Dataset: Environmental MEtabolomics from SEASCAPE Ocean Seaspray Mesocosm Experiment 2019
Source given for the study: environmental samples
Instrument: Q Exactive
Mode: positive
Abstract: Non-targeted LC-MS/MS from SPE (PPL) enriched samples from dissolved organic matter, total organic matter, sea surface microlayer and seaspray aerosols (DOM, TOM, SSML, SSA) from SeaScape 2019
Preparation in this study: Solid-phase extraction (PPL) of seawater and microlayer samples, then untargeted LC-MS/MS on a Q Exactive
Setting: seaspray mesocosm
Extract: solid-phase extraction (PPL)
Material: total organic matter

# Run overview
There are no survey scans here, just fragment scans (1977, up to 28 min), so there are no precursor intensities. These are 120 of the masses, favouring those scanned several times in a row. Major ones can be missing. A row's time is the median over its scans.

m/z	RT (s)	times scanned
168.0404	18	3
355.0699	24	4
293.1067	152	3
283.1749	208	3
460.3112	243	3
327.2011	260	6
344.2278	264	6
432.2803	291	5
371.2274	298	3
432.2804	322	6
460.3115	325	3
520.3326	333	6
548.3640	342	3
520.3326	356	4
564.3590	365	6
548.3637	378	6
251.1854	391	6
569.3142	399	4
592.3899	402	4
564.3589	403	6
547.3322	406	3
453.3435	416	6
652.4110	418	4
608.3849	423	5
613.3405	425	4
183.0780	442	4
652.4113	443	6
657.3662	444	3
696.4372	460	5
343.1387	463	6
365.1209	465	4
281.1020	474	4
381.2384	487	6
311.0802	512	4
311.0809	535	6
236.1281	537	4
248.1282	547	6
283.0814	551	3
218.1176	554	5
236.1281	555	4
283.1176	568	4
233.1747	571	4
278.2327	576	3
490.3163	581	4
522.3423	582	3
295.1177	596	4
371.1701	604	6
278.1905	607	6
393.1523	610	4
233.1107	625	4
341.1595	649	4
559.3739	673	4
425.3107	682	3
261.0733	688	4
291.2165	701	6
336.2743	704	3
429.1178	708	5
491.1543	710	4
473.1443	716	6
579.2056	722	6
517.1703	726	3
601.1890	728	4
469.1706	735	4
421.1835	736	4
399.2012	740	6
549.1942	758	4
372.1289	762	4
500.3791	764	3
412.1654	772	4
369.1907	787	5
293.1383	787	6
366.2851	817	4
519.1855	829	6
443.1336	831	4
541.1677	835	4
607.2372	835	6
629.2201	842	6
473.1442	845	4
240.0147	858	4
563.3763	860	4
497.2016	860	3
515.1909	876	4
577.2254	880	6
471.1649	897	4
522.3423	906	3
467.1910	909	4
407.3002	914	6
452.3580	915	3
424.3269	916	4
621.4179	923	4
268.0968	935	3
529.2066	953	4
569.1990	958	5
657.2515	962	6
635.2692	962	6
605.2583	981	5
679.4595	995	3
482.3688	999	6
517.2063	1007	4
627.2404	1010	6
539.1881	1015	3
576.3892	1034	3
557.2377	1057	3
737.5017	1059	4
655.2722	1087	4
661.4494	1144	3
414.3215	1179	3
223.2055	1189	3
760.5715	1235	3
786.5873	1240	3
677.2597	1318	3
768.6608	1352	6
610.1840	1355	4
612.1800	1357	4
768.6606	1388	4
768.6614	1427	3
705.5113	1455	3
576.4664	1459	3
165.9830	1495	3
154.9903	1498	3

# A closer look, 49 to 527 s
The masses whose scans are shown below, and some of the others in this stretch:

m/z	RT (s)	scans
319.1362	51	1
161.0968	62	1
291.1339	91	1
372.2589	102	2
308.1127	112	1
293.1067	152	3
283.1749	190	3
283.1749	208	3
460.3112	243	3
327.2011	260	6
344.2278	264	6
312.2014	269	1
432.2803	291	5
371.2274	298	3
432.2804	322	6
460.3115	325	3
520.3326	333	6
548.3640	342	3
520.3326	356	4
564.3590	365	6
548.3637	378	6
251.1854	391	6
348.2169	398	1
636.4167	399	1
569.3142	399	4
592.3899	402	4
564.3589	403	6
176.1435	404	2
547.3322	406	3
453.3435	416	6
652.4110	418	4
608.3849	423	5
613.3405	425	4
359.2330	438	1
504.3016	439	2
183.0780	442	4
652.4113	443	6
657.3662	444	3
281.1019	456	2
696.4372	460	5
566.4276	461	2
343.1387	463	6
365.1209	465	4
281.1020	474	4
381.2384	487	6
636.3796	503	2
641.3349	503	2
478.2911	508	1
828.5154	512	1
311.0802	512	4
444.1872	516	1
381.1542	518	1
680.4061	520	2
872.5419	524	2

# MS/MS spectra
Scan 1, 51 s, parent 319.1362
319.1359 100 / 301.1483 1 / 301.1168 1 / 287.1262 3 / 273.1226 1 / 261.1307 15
Tentative composition C12H24NaO8+.
Peaks:
- 319.1359: C12H24NaO8+ precursor
- 261.1307: C10H22NaO6+ loss of C2H2O2

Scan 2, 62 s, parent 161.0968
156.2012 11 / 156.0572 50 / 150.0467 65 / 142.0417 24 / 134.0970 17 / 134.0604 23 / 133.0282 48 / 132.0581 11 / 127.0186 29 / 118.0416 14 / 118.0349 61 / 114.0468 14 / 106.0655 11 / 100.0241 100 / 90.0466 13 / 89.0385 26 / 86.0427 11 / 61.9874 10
Low-mass fragments fit 106.0655 C7H8N+, 89.0385 C7H5+.

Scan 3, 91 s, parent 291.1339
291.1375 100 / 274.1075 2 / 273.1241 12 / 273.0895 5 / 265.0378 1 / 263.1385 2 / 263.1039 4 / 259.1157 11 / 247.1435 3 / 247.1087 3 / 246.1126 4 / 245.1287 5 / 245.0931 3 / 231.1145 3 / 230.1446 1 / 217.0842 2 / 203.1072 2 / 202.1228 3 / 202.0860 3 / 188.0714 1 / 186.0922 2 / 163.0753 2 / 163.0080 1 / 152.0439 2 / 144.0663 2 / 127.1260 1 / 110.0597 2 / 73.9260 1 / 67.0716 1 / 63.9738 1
Neutral losses: H2O to 273.1241, CH3NO to 246.1126, CH2O2 to 245.1287, C2H6O to 245.0931. Low-mass fragments fit 110.0597 C6H8NO+.

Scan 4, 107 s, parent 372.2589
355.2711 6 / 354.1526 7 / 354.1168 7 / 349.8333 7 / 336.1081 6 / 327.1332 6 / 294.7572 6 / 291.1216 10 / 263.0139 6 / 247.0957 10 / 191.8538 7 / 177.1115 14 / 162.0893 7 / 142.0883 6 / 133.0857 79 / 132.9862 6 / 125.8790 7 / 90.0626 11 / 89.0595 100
C16H38NO8+; most likely C16H34O8 as [M+NH4]+. No structure assigned. A better scan would help confirm this.
Possible structures for C16H34O8 [M+NH4]+ (probability):
- CCOCCOCCOCCOCCOCCOCCOCCO, p=10%
- other, p=90%
Peaks:
- 177.1115: C8H17O4+
- 133.0857: C6H13O3+
- 89.0595: C4H9O2+

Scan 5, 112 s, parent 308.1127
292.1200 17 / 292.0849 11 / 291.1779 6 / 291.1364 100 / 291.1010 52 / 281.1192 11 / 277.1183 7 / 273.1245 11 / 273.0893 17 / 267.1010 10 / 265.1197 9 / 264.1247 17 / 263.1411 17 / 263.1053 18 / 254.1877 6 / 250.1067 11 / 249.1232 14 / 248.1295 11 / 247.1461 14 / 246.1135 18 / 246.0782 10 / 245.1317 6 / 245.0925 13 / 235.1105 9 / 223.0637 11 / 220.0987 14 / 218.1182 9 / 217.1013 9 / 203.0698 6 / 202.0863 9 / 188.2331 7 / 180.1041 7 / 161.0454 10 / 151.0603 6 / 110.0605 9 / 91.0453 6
Tentative composition C15H18NO6+. Another ion of the same compound would help confirm this. Some main peaks are unassigned, so the spectrum may be mixed.

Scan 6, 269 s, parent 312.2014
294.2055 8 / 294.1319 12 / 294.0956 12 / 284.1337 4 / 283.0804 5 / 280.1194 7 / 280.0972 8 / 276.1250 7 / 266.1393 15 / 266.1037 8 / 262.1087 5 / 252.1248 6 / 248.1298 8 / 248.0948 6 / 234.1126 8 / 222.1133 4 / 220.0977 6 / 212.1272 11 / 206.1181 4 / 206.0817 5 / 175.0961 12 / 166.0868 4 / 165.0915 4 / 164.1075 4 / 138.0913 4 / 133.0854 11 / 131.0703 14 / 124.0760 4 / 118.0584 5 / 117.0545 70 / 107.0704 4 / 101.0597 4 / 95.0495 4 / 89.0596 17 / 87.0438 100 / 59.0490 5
C13H30NO7+; most likely C13H26O7 as [M+NH4]+. No structure assigned.
Possible structures for C13H26O7 [M+NH4]+ (probability):
- COCCOCCOCCOCCOCCC(=O)OC, p=28%
- other, p=72%
Peaks:
- 212.1272: C11H18NO3+
- 166.0868: C9H12NO2+
- 164.1075: C10H14NO+
- 133.0854: C6H13O3+
- 131.0703: C6H11O3+
- 117.0545: C5H9O3+
- 95.0495: C6H7O+
- 89.0596: C4H9O2+
- 87.0438: C4H7O2+
- 59.0490: C3H7O+

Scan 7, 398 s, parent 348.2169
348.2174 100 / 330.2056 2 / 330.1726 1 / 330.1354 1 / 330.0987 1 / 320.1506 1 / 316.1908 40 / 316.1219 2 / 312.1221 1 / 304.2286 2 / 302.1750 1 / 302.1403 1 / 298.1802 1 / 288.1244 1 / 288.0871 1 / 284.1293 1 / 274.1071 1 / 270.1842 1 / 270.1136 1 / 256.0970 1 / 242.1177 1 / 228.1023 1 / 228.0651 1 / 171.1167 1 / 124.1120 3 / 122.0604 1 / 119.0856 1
Composition C20H30NO4+; not identified further.
Peaks:
- 348.2174: C20H30NO4+ precursor
- 330.2056: C20H28NO3+ loss of H2O
- 316.1908: C19H26NO3+ loss of CH4O
- 124.1120: C8H14N+

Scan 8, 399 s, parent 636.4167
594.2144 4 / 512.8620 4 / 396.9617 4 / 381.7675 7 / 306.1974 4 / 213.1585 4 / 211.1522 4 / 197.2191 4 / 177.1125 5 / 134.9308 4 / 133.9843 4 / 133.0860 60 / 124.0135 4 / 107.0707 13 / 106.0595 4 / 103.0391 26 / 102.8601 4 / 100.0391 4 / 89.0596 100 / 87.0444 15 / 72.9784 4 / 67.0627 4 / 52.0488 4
C28H62NO14+; most likely C28H58O14 as [M+NH4]+. No structure assigned. Likely class: Organooxygen compounds.
Possible structures for C28H58O14 [M+NH4]+ (probability):
- CCOCCOCCOCCOCCOCCOCCOCCOCCOCCOCCOCCOCCOCCO, p=19%
- OCCOCCOCCOCCOCCOCCOCCCCOCCOCCOCCOCCOCCOCCO (in silico), p=13%
- other, p=68%
Peaks:
- 177.1125: C8H17O4+
- 133.0860: C6H13O3+
- 107.0707: C4H11O3+
- 103.0391: C4H7O3+
- 89.0596: C4H9O2+
- 87.0444: C4H7O2+

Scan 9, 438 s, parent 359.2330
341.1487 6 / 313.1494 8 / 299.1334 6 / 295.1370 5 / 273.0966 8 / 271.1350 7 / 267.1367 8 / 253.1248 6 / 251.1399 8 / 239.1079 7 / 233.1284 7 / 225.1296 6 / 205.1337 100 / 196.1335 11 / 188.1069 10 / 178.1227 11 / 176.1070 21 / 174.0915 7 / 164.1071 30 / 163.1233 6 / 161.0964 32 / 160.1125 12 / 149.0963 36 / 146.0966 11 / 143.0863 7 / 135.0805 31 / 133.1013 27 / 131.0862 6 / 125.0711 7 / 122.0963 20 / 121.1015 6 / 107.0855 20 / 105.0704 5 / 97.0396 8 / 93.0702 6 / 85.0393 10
Candidate ion formulas, none certain: C21H31N2O3+, score 0.72. If right, neutral C21H30N2O3, [M+H]+. If C21H31N2O3+: fragments: 251.1399 C13H19N2O3+, 233.1284 C13H17N2O2+, 205.1337 C12H17N2O+, 196.1335 C11H18NO2+, 188.1069 C12H14NO+, 178.1227 C11H16NO+, 176.1070 C11H14NO+, 174.0915 C11H12NO+, 164.1071 C10H14NO+, 163.1233 C10H15N2+, 161.0964 C11H13O+, 160.1125 C11H14N+, 149.0963 C10H13O+, 146.0966 C10H12N+, 143.0863 C11H11+, 135.0805 C9H11O+, 133.1013 C10H13+, 131.0862 C10H11+, 125.0711 C6H9N2O+, 122.0963 C8H12N+, 121.1015 C9H13+, 107.0855 C8H11+, 105.0704 C8H9+, 97.0396 C4H5N2O+, 93.0702 C7H9+, 85.0393 C3H5N2O+.

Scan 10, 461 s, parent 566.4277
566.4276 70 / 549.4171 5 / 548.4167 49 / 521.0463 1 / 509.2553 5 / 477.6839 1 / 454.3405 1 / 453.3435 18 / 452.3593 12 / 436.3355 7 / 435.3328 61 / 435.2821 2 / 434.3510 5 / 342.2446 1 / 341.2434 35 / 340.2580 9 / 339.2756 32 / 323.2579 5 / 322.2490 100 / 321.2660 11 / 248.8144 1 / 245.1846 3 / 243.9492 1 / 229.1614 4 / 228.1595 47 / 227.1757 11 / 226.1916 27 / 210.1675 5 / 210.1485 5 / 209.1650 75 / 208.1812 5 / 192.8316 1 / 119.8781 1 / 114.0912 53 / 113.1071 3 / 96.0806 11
Tentative composition C30H56N5O5+.
Possible structures for C30H55N5O5 [M+H]+ (probability):
- O=C1CCCCCNC(=O)CCCCCNC(=O)CCCCCNC(=O)CCCCCNC(=O)CCCCCN1, p=11%
- N#CCCCCCNC(=O)CCCCCNC(=O)CCCCCNC(=O)CCCCCNC(=O)CCCCCO (in silico), p=7%
- other, p=82%
Peaks:
- 566.4276: C30H56N5O5+ precursor
- 548.4167: C30H54N5O4+ loss of H2O
- 453.3435: C24H45N4O4+
- 452.3593: C24H46N5O3+
- 435.3328: C24H43N4O3+
- 341.2434: C18H33N2O4+
- 339.2756: C18H35N4O2+
- 323.2579: C20H35O3+
- 322.2490: C18H32N3O2+
- 321.2660: C20H35NO2+•
- 228.1595: C12H22NO3+
- 227.1757: C12H23N2O2+
- 226.1916: C12H24N3O+
- 210.1485: C12H20NO2+
- 209.1650: C12H21N2O+
- 208.1812: C12H22N3+
- 114.0912: C6H12NO+
- 96.0806: C6H10N+

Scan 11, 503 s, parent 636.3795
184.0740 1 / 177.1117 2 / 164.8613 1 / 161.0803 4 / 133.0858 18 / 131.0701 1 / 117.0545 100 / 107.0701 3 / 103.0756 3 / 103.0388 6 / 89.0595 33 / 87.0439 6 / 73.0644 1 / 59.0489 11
[M+NH4]+ of C27H54O15, probably COC(=O)COCCOCCOCCOCCOCCOCCOCCOCCOCCOCCOCCOCCO. Likely class: Carboxylic acids and derivatives.
Possible structures for C27H54O15 [M+NH4]+ (probability):
- COC(=O)COCCOCCOCCOCCOCCOCCOCCOCCOCCOCCOCCOCCO, p=74%
- O=C(O)CCOCCOCCOCCOCCOCCOCCOCCOCCOCCOCCOCCOCCO, p=6%
- other, p=20%
Peaks:
- 161.0803: C7H13O4+
- 133.0858: C6H13O3+ (piece *CCOCCOCCO)
- 117.0545: C5H9O3+
- 103.0388: C4H7O3+
- 89.0595: C4H9O2+ (piece *CCOCCO)
- 87.0439: C4H7O2+
- 59.0489: C3H7O+

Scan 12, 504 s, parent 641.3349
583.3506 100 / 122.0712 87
Comes out with scan 11, and the two masses fit one molecule, C27H54O15, as [M+NH4]+ there and [M+Na]+ here. So this ion is probably C27H54NaO15+.

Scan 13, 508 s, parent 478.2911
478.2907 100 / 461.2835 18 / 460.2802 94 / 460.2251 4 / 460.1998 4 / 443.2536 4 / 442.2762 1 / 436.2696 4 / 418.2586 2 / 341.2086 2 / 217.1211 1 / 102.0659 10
C25H40N3O6+; most likely C25H39N3O6 as [M+H]+. No structure assigned.
Peaks:
- 478.2907: C25H40N3O6+ precursor
- 460.2802: C25H38N3O5+ loss of H2O
- 443.2536: C25H35N2O5+ loss of H2O + NH3
- 102.0659: C3H8N3O+

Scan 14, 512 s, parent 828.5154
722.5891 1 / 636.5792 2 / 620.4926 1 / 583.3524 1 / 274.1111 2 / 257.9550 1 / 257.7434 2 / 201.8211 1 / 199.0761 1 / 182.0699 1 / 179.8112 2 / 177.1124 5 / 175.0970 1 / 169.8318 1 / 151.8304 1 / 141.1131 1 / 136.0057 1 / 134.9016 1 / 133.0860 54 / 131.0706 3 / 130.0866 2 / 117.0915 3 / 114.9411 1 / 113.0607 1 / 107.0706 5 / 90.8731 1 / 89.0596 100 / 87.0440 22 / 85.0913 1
Tentatively OCCOCCOCCOCCOCCOCCOCCOCCOCCOCCOCCOCCOCCOCCOCCOCCOCCOCCO (C36H74O19, [M+NH4]+). Likely class: Organooxygen compounds.
Possible structures for C36H74O19 [M+NH4]+ (probability):
- OCCOCCOCCOCCOCCOCCOCCOCCOCCOCCOCCOCCOCCOCCOCCOCCOCCOCCO, p=69%
- other, p=31%
Peaks:
- 177.1124: C8H17O4+
- 133.0860: C6H13O3+
- 107.0706: C4H11O3+
- 89.0596: C4H9O2+
- 87.0440: C4H7O2+

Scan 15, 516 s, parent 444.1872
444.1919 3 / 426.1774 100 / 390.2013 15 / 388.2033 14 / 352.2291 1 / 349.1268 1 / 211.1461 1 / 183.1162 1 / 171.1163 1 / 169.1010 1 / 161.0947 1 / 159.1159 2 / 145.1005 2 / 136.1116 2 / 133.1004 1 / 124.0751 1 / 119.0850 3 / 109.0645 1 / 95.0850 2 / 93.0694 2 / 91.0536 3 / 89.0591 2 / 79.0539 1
Ion C27H24F2N3O+; neutral C27H23F2N3O, RDBE 17; structure open.
Peaks:
- 444.1919: C27H24F2N3O+ precursor
- 426.1774: C27H22F2N3+ loss of H2O

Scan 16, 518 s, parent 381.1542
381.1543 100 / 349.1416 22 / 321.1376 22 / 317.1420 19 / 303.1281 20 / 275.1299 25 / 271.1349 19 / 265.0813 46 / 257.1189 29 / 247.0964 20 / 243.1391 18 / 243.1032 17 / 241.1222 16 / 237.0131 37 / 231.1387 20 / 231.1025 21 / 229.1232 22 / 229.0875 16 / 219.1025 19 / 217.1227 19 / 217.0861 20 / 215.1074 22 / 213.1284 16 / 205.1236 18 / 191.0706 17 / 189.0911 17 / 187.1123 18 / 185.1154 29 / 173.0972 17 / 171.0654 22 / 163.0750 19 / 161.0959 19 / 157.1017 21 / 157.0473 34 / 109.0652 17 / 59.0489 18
Tentative composition C19H25O8+. This spectrum alone may not be enough to confirm it.

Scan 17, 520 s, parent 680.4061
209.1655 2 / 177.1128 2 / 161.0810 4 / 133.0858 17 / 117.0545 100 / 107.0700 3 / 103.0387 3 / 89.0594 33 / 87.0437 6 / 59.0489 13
Tentatively COC(=O)COCCOCCOCCOCCOCCOCCOCCOCCOCCOCCOCCOCCOCCO (C29H58O16, [M+NH4]+). Likely class: Carboxylic acids and derivatives.
Possible structures for C29H58O16 [M+NH4]+ (probability):
- COC(=O)COCCOCCOCCOCCOCCOCCOCCOCCOCCOCCOCCOCCOCCO, p=68%
- O=C(O)CCOCCOCCOCCOCCOCCOCCOCCOCCOCCOCCOCCOCCOCCO, p=3%
- other, p=29%
Peaks:
- 161.0810: C7H13O4+
- 133.0858: C6H13O3+
- 117.0545: C5H9O3+
- 89.0594: C4H9O2+
- 87.0437: C4H7O2+
- 59.0489: C3H7O+

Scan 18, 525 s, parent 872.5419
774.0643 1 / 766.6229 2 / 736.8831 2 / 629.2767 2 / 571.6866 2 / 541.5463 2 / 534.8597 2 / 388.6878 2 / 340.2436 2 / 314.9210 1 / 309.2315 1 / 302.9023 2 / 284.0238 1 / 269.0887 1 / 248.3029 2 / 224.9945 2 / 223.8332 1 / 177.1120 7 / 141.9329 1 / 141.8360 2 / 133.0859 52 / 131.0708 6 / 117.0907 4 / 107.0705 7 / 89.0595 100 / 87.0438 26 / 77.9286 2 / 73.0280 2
[M+NH4]+ of C38H78O20, probably OCCOCCOCCOCCOCCOCCOCCOCCOCCOCCOCCOCCOCCOCCOCCOCCOCCOCCOCCO. Likely class: Organooxygen compounds.
Possible structures for C38H78O20 [M+NH4]+ (probability):
- OCCOCCOCCOCCOCCOCCOCCOCCOCCOCCOCCOCCOCCOCCOCCOCCOCCOCCOCCO, p=72%
- other, p=28%
Peaks:
- 177.1120: C8H17O4+ (piece *CCOCCOCCOCCO)
- 133.0859: C6H13O3+ (piece *CCOCCOCCO)
- 131.0708: C6H11O3+
- 107.0705: C4H11O3+ (piece *OCCOCCO)
- 89.0595: C4H9O2+ (piece *CCOCCO)
- 87.0438: C4H7O2+

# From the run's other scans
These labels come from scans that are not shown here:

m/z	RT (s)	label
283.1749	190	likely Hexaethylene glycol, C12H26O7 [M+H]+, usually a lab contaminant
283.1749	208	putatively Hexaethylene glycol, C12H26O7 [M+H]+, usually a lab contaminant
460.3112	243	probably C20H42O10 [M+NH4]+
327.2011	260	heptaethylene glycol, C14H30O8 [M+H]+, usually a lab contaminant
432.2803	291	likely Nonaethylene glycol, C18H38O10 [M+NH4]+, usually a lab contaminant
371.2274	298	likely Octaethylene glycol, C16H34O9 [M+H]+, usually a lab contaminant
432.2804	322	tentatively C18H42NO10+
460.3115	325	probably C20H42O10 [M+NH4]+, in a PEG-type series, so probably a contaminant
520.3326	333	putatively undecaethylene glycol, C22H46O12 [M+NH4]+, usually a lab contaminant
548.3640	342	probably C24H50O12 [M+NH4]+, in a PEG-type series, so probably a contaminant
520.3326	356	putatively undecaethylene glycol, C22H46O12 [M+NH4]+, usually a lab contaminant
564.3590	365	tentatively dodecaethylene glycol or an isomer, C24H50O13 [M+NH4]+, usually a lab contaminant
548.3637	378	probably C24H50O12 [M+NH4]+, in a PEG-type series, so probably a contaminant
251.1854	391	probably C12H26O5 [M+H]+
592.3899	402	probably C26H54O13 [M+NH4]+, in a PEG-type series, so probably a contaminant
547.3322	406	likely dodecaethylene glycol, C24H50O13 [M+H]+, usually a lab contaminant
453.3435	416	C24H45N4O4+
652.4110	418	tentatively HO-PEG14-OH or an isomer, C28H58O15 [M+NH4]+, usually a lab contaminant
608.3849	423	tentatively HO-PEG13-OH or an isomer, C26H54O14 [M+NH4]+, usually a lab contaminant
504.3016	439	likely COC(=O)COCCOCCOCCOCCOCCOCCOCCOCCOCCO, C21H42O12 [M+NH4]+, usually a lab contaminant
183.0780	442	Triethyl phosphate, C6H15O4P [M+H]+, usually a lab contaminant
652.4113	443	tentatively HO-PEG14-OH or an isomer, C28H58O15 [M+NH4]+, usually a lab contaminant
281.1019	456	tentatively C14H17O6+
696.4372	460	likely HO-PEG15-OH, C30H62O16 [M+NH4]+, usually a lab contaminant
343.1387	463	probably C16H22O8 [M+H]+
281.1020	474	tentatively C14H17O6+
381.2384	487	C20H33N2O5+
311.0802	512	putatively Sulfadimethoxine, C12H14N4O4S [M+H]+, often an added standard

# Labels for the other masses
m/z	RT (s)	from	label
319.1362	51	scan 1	tentatively C12H24NaO8+
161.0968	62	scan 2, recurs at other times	not assigned (perhaps background, or a peak's tail)
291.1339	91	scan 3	not assigned
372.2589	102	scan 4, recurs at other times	probably C16H34O8 [M+NH4]+ (perhaps background, or a peak's tail)
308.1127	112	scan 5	tentatively C15H18NO6+ (the spectrum may be mixed)
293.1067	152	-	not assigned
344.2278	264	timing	probably [M+NH4]+ of the molecule that gives 327.2011 (heptaethylene glycol), usually a lab contaminant
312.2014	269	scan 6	probably C13H26O7 [M+NH4]+
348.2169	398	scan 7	C20H30NO4+
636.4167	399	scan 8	probably C28H58O14 [M+NH4]+, in a PEG-type series, so probably a contaminant
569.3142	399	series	likely an ethoxylated polymer, one of a series with steps of C2H4O
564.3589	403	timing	probably [M+NH4]+ of the molecule that gives 547.3322 (likely dodecaethylene glycol), usually a lab contaminant
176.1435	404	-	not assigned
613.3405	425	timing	probably [M+Na]+ of the molecule that gives 608.3849 (tentatively HO-PEG13-OH or an isomer), usually a lab contaminant
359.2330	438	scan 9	not assigned
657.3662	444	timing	probably [M+Na]+ of the molecule that gives 652.4113 (tentatively HO-PEG14-OH or an isomer), usually a lab contaminant
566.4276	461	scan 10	tentatively C30H56N5O5+
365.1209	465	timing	probably [M+Na]+ of the molecule that gives 343.1387 (C16H22O8)
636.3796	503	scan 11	likely COC(=O)COCCOCCOCCOCCOCCOCCOCCOCCOCCOCCOCCOCCO, C27H54O15 [M+NH4]+, usually a lab contaminant
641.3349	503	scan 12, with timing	probably [M+Na]+ of the molecule that gives 636.3796 (C27H54O15), usually a lab contaminant
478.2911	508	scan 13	probably C25H39N3O6 [M+H]+
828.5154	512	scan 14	tentatively OCCOCCOCCOCCOCCOCCOCCOCCOCCOCCOCCOCCOCCOCCOCCOCCOCCOCCO, C36H74O19 [M+NH4]+, usually a lab contaminant
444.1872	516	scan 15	C27H24F2N3O+
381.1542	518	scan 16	tentatively C19H25O8+
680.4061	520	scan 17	tentatively COC(=O)COCCOCCOCCOCCOCCOCCOCCOCCOCCOCCOCCOCCOCCO, C29H58O16 [M+NH4]+, usually a lab contaminant
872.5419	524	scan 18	likely OCCOCCOCCOCCOCCOCCOCCOCCOCCOCCOCCOCCOCCOCCOCCOCCOCCOCCOCCO, C38H78O20 [M+NH4]+, usually a lab contaminant

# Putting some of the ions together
- At 260 s, 2 masses probably come from one molecule, heptaethylene glycol (C14H30O8), usually a lab contaminant: 327.2011 [M+H]+ and 344.2278 [M+NH4]+.
- At 406 s, 2 masses probably come from one molecule, likely dodecaethylene glycol (C24H50O13), usually a lab contaminant: 547.3322 [M+H]+ and 564.3589 [M+NH4]+.
- At 423 s, 2 masses probably come from one molecule, tentatively HO-PEG13-OH or an isomer (C26H54O14), usually a lab contaminant: 608.3849 [M+NH4]+ and 613.3405 [M+Na]+.
- At 443 s, 2 masses probably come from one molecule, tentatively HO-PEG14-OH or an isomer (C28H58O15), usually a lab contaminant: 652.4113 [M+NH4]+ and 657.3662 [M+Na]+.
- At 463 s, 2 masses probably come from one molecule, C16H22O8: 343.1387 [M+H]+ and 365.1209 [M+Na]+.
- At 503 s, 2 masses probably come from one molecule, likely COC(=O)COCCOCCOCCOCCOCCOCCOCCOCCOCCOCCOCCOCCO (C27H54O15), usually a lab contaminant: 636.3796 [M+NH4]+ and 641.3349 [M+Na]+.